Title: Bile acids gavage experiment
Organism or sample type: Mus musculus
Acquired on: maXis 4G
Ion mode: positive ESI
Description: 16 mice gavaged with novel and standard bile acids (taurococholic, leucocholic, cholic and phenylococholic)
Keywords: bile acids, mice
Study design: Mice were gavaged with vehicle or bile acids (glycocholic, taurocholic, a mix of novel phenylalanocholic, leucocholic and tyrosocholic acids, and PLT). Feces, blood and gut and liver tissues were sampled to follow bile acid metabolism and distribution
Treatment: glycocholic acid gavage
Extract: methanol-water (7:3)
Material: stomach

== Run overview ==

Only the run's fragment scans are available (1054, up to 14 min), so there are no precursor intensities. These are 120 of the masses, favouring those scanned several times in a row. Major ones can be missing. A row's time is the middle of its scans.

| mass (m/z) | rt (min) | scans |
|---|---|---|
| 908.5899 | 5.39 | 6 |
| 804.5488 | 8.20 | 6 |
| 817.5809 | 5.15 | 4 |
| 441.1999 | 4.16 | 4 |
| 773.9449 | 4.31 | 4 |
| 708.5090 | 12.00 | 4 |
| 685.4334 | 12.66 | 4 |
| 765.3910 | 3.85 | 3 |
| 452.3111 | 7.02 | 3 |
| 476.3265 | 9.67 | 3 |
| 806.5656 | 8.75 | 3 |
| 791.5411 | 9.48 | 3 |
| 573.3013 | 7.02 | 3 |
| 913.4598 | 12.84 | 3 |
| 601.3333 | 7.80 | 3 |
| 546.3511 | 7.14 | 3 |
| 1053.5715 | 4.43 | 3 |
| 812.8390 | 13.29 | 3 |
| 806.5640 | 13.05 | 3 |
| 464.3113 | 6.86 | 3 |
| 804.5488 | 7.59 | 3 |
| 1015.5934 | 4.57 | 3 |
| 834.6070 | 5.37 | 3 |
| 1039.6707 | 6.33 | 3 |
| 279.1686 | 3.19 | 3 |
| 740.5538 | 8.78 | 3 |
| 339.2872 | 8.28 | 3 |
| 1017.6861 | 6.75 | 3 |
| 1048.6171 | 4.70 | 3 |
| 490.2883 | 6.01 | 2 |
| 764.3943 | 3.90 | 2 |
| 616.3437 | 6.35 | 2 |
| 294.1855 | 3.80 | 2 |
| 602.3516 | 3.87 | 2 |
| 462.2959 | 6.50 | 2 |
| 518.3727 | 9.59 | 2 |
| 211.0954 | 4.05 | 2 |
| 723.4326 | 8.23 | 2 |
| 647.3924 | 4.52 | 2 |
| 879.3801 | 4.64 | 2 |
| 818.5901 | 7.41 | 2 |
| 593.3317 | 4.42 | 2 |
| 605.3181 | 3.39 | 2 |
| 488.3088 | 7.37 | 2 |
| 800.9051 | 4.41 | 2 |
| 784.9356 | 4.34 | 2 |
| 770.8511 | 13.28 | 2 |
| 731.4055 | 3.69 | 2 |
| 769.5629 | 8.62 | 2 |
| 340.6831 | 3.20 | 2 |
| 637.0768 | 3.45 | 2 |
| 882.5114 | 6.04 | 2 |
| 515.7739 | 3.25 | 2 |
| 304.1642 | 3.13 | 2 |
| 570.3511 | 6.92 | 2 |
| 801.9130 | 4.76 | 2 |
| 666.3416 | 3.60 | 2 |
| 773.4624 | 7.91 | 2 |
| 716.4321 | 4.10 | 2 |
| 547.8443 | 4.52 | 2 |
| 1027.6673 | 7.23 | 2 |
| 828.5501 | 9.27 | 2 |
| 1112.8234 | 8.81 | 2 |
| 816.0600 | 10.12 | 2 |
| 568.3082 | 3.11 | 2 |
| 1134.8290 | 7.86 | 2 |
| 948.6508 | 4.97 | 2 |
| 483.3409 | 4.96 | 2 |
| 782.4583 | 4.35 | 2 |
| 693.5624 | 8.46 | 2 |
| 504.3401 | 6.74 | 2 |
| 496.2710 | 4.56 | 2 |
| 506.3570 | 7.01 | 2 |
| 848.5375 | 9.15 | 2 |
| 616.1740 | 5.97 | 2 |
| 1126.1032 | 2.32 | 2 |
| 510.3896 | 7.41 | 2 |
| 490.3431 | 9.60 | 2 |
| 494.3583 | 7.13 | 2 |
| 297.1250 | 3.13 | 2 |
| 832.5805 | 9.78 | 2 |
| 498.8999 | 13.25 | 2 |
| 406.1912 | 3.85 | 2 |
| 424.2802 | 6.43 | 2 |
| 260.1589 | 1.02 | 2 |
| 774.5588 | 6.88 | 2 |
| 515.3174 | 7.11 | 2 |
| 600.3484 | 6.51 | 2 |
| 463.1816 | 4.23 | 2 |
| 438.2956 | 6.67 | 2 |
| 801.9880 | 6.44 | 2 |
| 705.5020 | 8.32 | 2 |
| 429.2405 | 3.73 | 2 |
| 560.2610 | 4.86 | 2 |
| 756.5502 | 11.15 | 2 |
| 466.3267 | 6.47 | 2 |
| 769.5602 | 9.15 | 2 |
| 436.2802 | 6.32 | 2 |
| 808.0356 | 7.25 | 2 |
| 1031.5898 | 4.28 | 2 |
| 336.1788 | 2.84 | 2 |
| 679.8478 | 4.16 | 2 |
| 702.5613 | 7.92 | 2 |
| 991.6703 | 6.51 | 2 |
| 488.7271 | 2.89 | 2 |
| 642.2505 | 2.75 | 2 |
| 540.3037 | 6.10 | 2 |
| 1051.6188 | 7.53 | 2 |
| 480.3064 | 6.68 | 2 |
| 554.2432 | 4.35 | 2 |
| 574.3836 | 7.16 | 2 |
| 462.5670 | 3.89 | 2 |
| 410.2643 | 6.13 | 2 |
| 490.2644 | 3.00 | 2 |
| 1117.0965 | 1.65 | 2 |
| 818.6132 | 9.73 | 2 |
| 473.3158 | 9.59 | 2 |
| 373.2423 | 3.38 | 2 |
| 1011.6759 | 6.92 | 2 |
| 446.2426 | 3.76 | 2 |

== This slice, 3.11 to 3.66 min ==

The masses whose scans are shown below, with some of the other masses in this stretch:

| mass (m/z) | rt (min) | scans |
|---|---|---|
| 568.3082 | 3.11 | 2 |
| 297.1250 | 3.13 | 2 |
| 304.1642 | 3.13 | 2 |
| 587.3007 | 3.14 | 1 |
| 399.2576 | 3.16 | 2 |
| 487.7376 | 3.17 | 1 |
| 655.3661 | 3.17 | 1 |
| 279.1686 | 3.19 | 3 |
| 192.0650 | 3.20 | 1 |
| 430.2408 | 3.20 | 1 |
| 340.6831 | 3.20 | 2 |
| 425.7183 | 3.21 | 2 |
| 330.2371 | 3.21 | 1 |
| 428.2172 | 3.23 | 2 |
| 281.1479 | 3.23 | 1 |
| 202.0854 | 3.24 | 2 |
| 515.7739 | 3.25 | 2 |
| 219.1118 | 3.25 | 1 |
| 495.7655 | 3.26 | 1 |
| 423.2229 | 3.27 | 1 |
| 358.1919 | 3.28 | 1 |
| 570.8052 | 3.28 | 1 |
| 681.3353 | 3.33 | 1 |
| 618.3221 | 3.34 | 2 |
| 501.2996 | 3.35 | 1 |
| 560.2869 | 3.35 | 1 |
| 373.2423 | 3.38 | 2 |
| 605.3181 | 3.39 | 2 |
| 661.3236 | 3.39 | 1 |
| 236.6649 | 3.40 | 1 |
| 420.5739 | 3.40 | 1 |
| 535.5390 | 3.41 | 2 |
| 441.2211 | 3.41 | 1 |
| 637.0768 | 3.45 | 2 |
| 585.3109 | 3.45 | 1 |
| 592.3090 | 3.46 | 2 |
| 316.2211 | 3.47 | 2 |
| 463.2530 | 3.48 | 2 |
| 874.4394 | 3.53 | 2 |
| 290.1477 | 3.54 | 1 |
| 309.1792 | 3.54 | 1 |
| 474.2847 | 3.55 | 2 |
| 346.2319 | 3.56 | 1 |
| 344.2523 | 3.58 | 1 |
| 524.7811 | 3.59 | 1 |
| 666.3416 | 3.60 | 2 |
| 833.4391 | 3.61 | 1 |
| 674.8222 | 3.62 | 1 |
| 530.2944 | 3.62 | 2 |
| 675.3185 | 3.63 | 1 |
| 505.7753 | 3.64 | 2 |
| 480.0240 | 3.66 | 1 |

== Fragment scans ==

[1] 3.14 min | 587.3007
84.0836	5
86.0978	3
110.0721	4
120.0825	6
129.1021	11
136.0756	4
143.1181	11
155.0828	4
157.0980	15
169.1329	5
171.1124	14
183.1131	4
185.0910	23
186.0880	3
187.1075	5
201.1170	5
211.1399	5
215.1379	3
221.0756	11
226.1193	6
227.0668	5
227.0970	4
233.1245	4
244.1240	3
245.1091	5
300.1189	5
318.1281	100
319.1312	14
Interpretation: Likely formula C25H42N6O10 ([M+H]+, ion C25H43N6O10+). (p = 0.94).
Peak assignments: 300.1189: C12H18N3O6+ | 245.1091: C5H17N4O7+ | 233.1245: C8H17N4O4+ | 226.1193: C10H16N3O3+ | 211.1399: C6H19N4O4+ | 187.1075: C8H15N2O3+ | 185.0910: C6H11N5O2+• | 171.1124: C8H15N2O2+ | 169.1329: C9H17N2O+ | 157.0980: C7H13N2O2+ | 143.1181: C7H15N2O+ | 129.1021: C6H13N2O+
Ranked candidates for C25H42N6O10 [M+H]+: CC(C)CC(NC(=O)CN)C(=O)NC(C(=O)N1CCCC1C(=O)NC(CO)C(=O)NC(CC(=O)O)C(=O)O)C(C)C (in silico), p=0.11 | something else, p=0.89

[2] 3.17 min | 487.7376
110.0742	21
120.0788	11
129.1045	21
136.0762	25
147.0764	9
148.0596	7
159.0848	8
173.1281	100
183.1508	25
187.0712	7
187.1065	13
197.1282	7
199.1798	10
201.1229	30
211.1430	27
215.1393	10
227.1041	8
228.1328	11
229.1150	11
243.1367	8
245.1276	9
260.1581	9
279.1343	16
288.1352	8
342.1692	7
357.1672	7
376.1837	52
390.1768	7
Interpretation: Small ions: 147.0764 C5H11N2O3+, 136.0762 C8H10NO+. No formula scored well. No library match.

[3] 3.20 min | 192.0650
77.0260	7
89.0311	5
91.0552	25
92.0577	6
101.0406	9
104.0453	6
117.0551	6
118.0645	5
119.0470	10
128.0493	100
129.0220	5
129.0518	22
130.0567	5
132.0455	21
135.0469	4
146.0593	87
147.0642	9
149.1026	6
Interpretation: The ion is C10H10NO3+. Another ion of the same compound would help confirm this. (p = 0.98).
Peak assignments: 146.0593: C9H8NO+ (loss of CH2O2) | 128.0493: C9H6N+ (loss of CH2O2 + H2O) | 118.0645: C8H8N+ (loss of C2H2O3) | 91.0552: C7H7+

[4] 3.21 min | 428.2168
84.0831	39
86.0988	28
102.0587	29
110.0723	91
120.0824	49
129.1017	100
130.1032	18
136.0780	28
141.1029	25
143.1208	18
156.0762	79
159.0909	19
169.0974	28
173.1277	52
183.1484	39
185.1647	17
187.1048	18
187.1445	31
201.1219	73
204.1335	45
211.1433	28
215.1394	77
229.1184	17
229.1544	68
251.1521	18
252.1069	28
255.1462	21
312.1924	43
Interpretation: Best ion formula, uncertain: C23H30N3O5+. (p = 0.52).
Peak assignments: 312.1924: C15H26N3O4+ | 255.1462: C13H21NO4+• | 251.1521: C14H21NO3+• | 229.1544: C11H21N2O3+ | 229.1184: C10H17N2O4+ | 215.1394: C10H19N2O3+ | 211.1433: C11H19N2O2+ | 204.1335: C8H18N3O3+ | 187.1445: C9H19N2O2+ | 185.1647: C10H21N2O+ | 183.1484: C10H19N2O+ | 173.1277: C8H17N2O2+ | 169.0974: C8H13N2O2+ | 159.0909: C10H11N2+ | 156.0762: C6H10N3O2+ | 141.1029: C7H13N2O+ | 129.1017: C6H13N2O+

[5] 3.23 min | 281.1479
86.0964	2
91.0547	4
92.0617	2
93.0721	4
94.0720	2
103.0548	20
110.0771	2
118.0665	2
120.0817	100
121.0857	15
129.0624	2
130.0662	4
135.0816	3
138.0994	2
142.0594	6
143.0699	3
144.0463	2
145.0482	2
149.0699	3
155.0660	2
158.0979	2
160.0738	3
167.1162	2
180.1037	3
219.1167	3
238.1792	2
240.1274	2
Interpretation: Likely formula C14H20N2O4 ([M+H]+, ion C14H21N2O4+). (p = 0.94).
Peak assignments: 120.0817: C8H10N+ | 103.0548: C8H7+ | 91.0547: C7H7+

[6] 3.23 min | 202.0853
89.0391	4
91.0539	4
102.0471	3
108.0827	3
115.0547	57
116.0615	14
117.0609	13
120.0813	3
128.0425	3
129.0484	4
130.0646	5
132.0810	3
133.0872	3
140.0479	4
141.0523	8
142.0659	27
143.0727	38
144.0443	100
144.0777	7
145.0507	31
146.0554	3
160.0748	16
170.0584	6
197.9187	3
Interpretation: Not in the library, but it fragments like Methyl indole-3-carboxylate (COC(=O)c1c[nH]c2ccccc12) offset by +26.0157 = +C2H2. 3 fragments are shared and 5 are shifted. Likely C12H11NO2, observed as [M+H]+. Treat the relationship as a lead only.
Peak assignments: 144.0443: C9H6NO+ (loss of C3H6O) | 143.0727: C10H9N+• | 142.0659: C10H8N+ (loss of C2H4O2) | 132.0810: C9H10N+ (loss of C3H2O2) | 130.0646: C9H8N+ (loss of C3H4O2) | 116.0615: C9H8+• | 115.0547: C9H7+ (loss of C3H5NO2) | 91.0539: C7H7+ | 89.0391: C7H5+

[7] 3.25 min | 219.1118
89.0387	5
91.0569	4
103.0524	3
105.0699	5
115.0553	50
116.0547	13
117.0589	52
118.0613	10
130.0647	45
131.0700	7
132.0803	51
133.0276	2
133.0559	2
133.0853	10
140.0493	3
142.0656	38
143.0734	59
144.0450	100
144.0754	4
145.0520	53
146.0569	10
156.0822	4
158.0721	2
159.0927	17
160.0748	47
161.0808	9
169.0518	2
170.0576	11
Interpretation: Comes out with scan 6, and together they fit one molecule, C12H11NO2, as [M+H]+ there and [M+NH4]+ here. That would make the ion C12H15N2O2+.
Peak assignments: 160.0748: C10H10NO+ (loss of C2H5NO) | 159.0927: C10H11N2+ (loss of C2H4O2) | 145.0520: C9H7NO+• | 144.0450: C9H6NO+ (loss of C3H9NO) | 143.0734: C10H9N+• | 142.0656: C10H8N+ (loss of C2H7NO2) | 132.0803: C9H10N+ (loss of C3H5NO2) | 130.0647: C9H8N+ (loss of C3H7NO2) | 115.0553: C9H7+ | 105.0699: C8H9+ | 89.0387: C7H5+

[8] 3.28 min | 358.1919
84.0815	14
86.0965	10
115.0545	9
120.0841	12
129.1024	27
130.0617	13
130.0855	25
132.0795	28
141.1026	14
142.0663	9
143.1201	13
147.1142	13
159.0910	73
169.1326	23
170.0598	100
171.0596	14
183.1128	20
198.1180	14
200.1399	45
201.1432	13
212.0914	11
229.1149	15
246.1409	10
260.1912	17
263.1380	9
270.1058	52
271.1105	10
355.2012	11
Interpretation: Small ions: 159.0910 C10H11N2+, 141.1026 C7H13N2O+, 129.1024 C6H13N2O+, 115.0545 C9H7+, 86.0965 C5H12N+, 84.0815 C5H10N+. No formula scored well. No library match.

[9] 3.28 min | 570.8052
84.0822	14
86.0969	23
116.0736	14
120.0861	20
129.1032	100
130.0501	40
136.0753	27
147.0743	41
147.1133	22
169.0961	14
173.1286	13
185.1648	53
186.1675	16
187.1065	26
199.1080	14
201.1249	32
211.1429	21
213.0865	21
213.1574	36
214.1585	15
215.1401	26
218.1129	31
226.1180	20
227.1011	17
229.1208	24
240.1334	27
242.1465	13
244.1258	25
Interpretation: Small ions: 130.0501 C5H8NO3+, 129.1032 C6H13N2O+, 86.0969 C5H12N+. No formula scored well. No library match.

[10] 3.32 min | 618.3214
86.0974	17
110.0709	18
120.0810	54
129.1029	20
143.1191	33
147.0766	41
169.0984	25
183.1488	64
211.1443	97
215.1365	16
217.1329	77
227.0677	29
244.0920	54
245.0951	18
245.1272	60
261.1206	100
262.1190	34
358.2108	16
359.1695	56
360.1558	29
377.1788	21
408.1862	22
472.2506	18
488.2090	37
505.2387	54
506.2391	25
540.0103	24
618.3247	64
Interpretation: Likely formula C29H43N7O8 ([M+H]+, ion C29H44N7O8+). (p = 0.96). Likely class: Polypeptides.
Peak assignments: 618.3247: precursor | 505.2387: C23H33N6O7+ | 472.2506: C19H34N7O7+ | 377.1788: C13H25N6O7+ | 360.1558: C18H22N3O5+ | 262.1190: C13H16N3O3+ | 244.0920: C9H14N3O5+ | 217.1329: C13H17N2O+ | 211.1443: C11H19N2O2+ | 183.1488: C10H19N2O+ | 147.0766: C5H11N2O3+ | 129.1029: C6H13N2O+ | 120.0810: C8H10N+ | 110.0709: C5H8N3+ | 86.0974: C5H12N+
Ranked candidates for C29H43N7O8 [M+H]+: CCC(C)C(N)C(=O)N1CCCC1C(=O)NC(Cc1ccccc1)C(=O)NC(CC(N)=O)C(=O)NC(CCC(N)=O)C(=O)O (in silico), p=0.11 | something else, p=0.89

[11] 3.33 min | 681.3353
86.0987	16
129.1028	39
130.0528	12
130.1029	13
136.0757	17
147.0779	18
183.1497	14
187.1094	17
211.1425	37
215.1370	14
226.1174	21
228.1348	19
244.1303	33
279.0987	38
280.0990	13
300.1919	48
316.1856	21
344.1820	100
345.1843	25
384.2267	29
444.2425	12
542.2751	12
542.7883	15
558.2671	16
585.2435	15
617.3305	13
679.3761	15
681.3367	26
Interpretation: Small ions: 129.1028 C6H13N2O+. No formula scored well. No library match.

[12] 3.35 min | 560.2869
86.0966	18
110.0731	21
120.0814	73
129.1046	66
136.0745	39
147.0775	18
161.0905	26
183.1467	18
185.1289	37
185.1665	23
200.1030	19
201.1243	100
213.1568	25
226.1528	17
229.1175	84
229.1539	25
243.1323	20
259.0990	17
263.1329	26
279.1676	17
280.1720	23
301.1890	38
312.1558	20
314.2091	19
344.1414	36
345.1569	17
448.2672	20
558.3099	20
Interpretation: Small ions: 120.0814 C8H10N+, 86.0966 C5H12N+. No formula scored well. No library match.

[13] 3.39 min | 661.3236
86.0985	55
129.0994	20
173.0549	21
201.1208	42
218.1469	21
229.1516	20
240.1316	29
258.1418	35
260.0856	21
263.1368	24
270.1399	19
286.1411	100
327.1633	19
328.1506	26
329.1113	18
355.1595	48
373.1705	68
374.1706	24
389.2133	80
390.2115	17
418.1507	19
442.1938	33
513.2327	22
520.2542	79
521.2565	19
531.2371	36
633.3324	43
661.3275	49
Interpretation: Precursor loses CO to 633.3324. Small ions: 173.0549 C6H9N2O4+. No formula scored well. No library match.

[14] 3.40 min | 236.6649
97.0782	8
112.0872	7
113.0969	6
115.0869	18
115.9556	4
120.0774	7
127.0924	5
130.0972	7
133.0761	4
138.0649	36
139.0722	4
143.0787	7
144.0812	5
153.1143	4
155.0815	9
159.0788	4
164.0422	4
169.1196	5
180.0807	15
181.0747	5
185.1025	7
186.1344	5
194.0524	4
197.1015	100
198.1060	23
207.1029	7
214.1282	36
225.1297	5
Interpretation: No formula scored well. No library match.

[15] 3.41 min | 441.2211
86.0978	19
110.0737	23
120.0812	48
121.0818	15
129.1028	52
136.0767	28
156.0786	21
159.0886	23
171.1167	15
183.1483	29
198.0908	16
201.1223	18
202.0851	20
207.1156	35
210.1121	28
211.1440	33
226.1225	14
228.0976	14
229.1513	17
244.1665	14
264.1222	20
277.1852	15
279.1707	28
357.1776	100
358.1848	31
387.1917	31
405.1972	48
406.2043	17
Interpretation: Precursor loses 3 H2O to 387.1917, C6H10O5 to 279.1707. Small ions: 171.1167 C13H15+, 136.0767 C8H10NO+, 129.1028 C6H13N2O+, 120.0812 C8H10N+. No formula scored well. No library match.

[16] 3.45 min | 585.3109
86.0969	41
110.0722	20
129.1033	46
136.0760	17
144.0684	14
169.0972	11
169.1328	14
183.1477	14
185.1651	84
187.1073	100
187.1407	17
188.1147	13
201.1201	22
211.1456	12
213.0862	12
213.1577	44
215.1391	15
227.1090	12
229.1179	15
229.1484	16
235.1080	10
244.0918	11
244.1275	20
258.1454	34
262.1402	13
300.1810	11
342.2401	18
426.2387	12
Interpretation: Small ions: 136.0760 C8H10NO+, 86.0969 C5H12N+. No formula scored well. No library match.

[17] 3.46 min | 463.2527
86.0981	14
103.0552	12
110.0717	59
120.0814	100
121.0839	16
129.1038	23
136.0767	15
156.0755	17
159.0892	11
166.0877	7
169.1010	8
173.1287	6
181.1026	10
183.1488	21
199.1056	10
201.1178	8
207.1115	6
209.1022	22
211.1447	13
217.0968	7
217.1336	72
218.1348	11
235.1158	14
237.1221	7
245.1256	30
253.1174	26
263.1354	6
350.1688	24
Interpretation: Likely formula C23H34N4O6 ([M+H]+, ion C23H35N4O6+). (p = 0.95).
Peak assignments: 263.1354: C9H19N4O5+ | 253.1174: C12H17N2O4+ | 237.1221: C12H17N2O3+ | 217.1336: C13H17N2O+ | 217.0968: C12H13N2O2+ | 211.1447: C11H19N2O2+ | 183.1488: C10H19N2O+ | 173.1287: C8H17N2O2+ | 169.1010: C13H13+ | 136.0767: C8H10NO+ | 120.0814: C8H10N+ | 110.0717: C5H8N3+ | 103.0552: C8H7+
Ranked candidates for C23H34N4O6 [M+H]+: CC(C)CC(N)C(=O)N1CCCC1C(=O)NC(Cc1ccccc1)C(=O)NC(CO)C(=O)O (in silico), p=0.11 | CCC(C)C(N)C(=O)N1CCCC1C(=O)NC(Cc1ccccc1)C(=O)NC(CO)C(=O)O (in silico), p=0.07 | CCC(C)C(NC(=O)C1CCCN1C(=O)C(N)Cc1ccccc1)C(=O)NC(CO)C(=O)O, p=0.03 | something else, p=0.79

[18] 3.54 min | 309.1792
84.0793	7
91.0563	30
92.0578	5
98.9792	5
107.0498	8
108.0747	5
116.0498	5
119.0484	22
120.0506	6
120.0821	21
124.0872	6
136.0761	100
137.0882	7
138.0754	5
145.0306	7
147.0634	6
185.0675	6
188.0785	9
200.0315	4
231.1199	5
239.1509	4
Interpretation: Likely formula C16H24N2O4 ([M+H]+, ion C16H25N2O4+). (p = 0.84).
Peak assignments: 138.0754: C4H12NO4+ | 136.0761: C8H10NO+ | 119.0484: C8H7O+ | 116.0498: C8H6N+ | 107.0498: C7H7O+

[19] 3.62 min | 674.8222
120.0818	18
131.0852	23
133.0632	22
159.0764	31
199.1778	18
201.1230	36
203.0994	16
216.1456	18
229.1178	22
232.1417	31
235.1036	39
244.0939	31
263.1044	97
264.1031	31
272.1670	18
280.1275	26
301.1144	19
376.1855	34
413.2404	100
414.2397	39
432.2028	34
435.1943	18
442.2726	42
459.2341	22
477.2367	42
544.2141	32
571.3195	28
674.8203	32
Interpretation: Small ions: 159.0764 C6H11N2O3+, 131.0852 C10H11+, 120.0818 C8H10N+. No formula scored well. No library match.

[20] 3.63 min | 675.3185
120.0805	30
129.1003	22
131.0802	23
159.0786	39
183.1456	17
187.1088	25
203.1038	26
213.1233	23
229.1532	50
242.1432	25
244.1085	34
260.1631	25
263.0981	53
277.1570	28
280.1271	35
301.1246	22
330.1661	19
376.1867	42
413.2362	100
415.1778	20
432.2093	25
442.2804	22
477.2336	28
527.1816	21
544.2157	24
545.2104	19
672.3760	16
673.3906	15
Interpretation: Small ions: 120.0805 C8H10N+. No formula scored well. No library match.

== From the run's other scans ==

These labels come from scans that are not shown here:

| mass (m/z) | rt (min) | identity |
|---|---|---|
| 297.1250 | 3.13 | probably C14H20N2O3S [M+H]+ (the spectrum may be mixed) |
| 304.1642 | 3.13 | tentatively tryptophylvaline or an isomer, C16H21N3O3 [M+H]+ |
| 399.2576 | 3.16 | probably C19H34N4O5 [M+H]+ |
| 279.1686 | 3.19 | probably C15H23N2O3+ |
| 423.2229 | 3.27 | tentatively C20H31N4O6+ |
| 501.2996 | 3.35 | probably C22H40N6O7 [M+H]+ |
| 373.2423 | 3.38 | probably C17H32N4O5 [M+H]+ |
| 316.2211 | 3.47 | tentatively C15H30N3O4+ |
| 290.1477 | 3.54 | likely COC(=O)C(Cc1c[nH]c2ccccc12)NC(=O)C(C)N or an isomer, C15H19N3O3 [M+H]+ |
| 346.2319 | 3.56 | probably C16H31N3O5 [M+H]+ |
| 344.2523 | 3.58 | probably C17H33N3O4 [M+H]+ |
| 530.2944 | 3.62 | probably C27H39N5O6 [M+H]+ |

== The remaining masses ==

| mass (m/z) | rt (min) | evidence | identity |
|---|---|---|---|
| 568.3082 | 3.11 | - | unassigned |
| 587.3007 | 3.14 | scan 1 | probably C25H42N6O10 [M+H]+ |
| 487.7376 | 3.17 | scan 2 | unassigned |
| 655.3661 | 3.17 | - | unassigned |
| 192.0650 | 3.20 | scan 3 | probably C10H10NO3+ |
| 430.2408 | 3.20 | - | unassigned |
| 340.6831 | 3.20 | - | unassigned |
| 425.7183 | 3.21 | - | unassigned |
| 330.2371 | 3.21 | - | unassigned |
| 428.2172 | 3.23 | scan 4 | tentatively C23H30N3O5+ |
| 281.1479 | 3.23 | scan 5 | probably C14H20N2O4 [M+H]+ |
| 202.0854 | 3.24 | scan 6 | probably C12H11NO2 [M+H]+ |
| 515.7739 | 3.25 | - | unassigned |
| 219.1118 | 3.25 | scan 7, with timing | probably [M+NH4]+ of the molecule that gives 202.0854 (C12H11NO2) |
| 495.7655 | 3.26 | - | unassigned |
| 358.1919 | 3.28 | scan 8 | unassigned |
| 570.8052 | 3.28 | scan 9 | unassigned |
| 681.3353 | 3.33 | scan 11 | unassigned |
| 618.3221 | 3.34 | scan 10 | probably C29H43N7O8 [M+H]+ |
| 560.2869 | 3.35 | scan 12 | unassigned |
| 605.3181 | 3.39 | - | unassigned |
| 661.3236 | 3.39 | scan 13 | unassigned |
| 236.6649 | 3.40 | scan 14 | unassigned |
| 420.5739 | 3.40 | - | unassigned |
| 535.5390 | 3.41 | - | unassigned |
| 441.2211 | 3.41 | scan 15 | unassigned |
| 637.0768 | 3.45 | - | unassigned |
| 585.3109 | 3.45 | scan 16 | unassigned |
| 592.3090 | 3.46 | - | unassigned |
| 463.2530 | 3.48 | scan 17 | probably C23H34N4O6 [M+H]+ |
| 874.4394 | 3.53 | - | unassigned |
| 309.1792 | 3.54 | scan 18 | probably C16H24N2O4 [M+H]+ |
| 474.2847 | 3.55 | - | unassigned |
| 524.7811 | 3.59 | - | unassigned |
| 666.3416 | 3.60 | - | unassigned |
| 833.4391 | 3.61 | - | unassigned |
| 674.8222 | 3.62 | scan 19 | unassigned |
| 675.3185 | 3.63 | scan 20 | unassigned |
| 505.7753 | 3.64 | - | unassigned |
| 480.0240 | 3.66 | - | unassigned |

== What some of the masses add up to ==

- At 3.24 min, 2 masses probably come from one molecule, C12H11NO2: 202.0854 [M+H]+ and 219.1118 [M+NH4]+.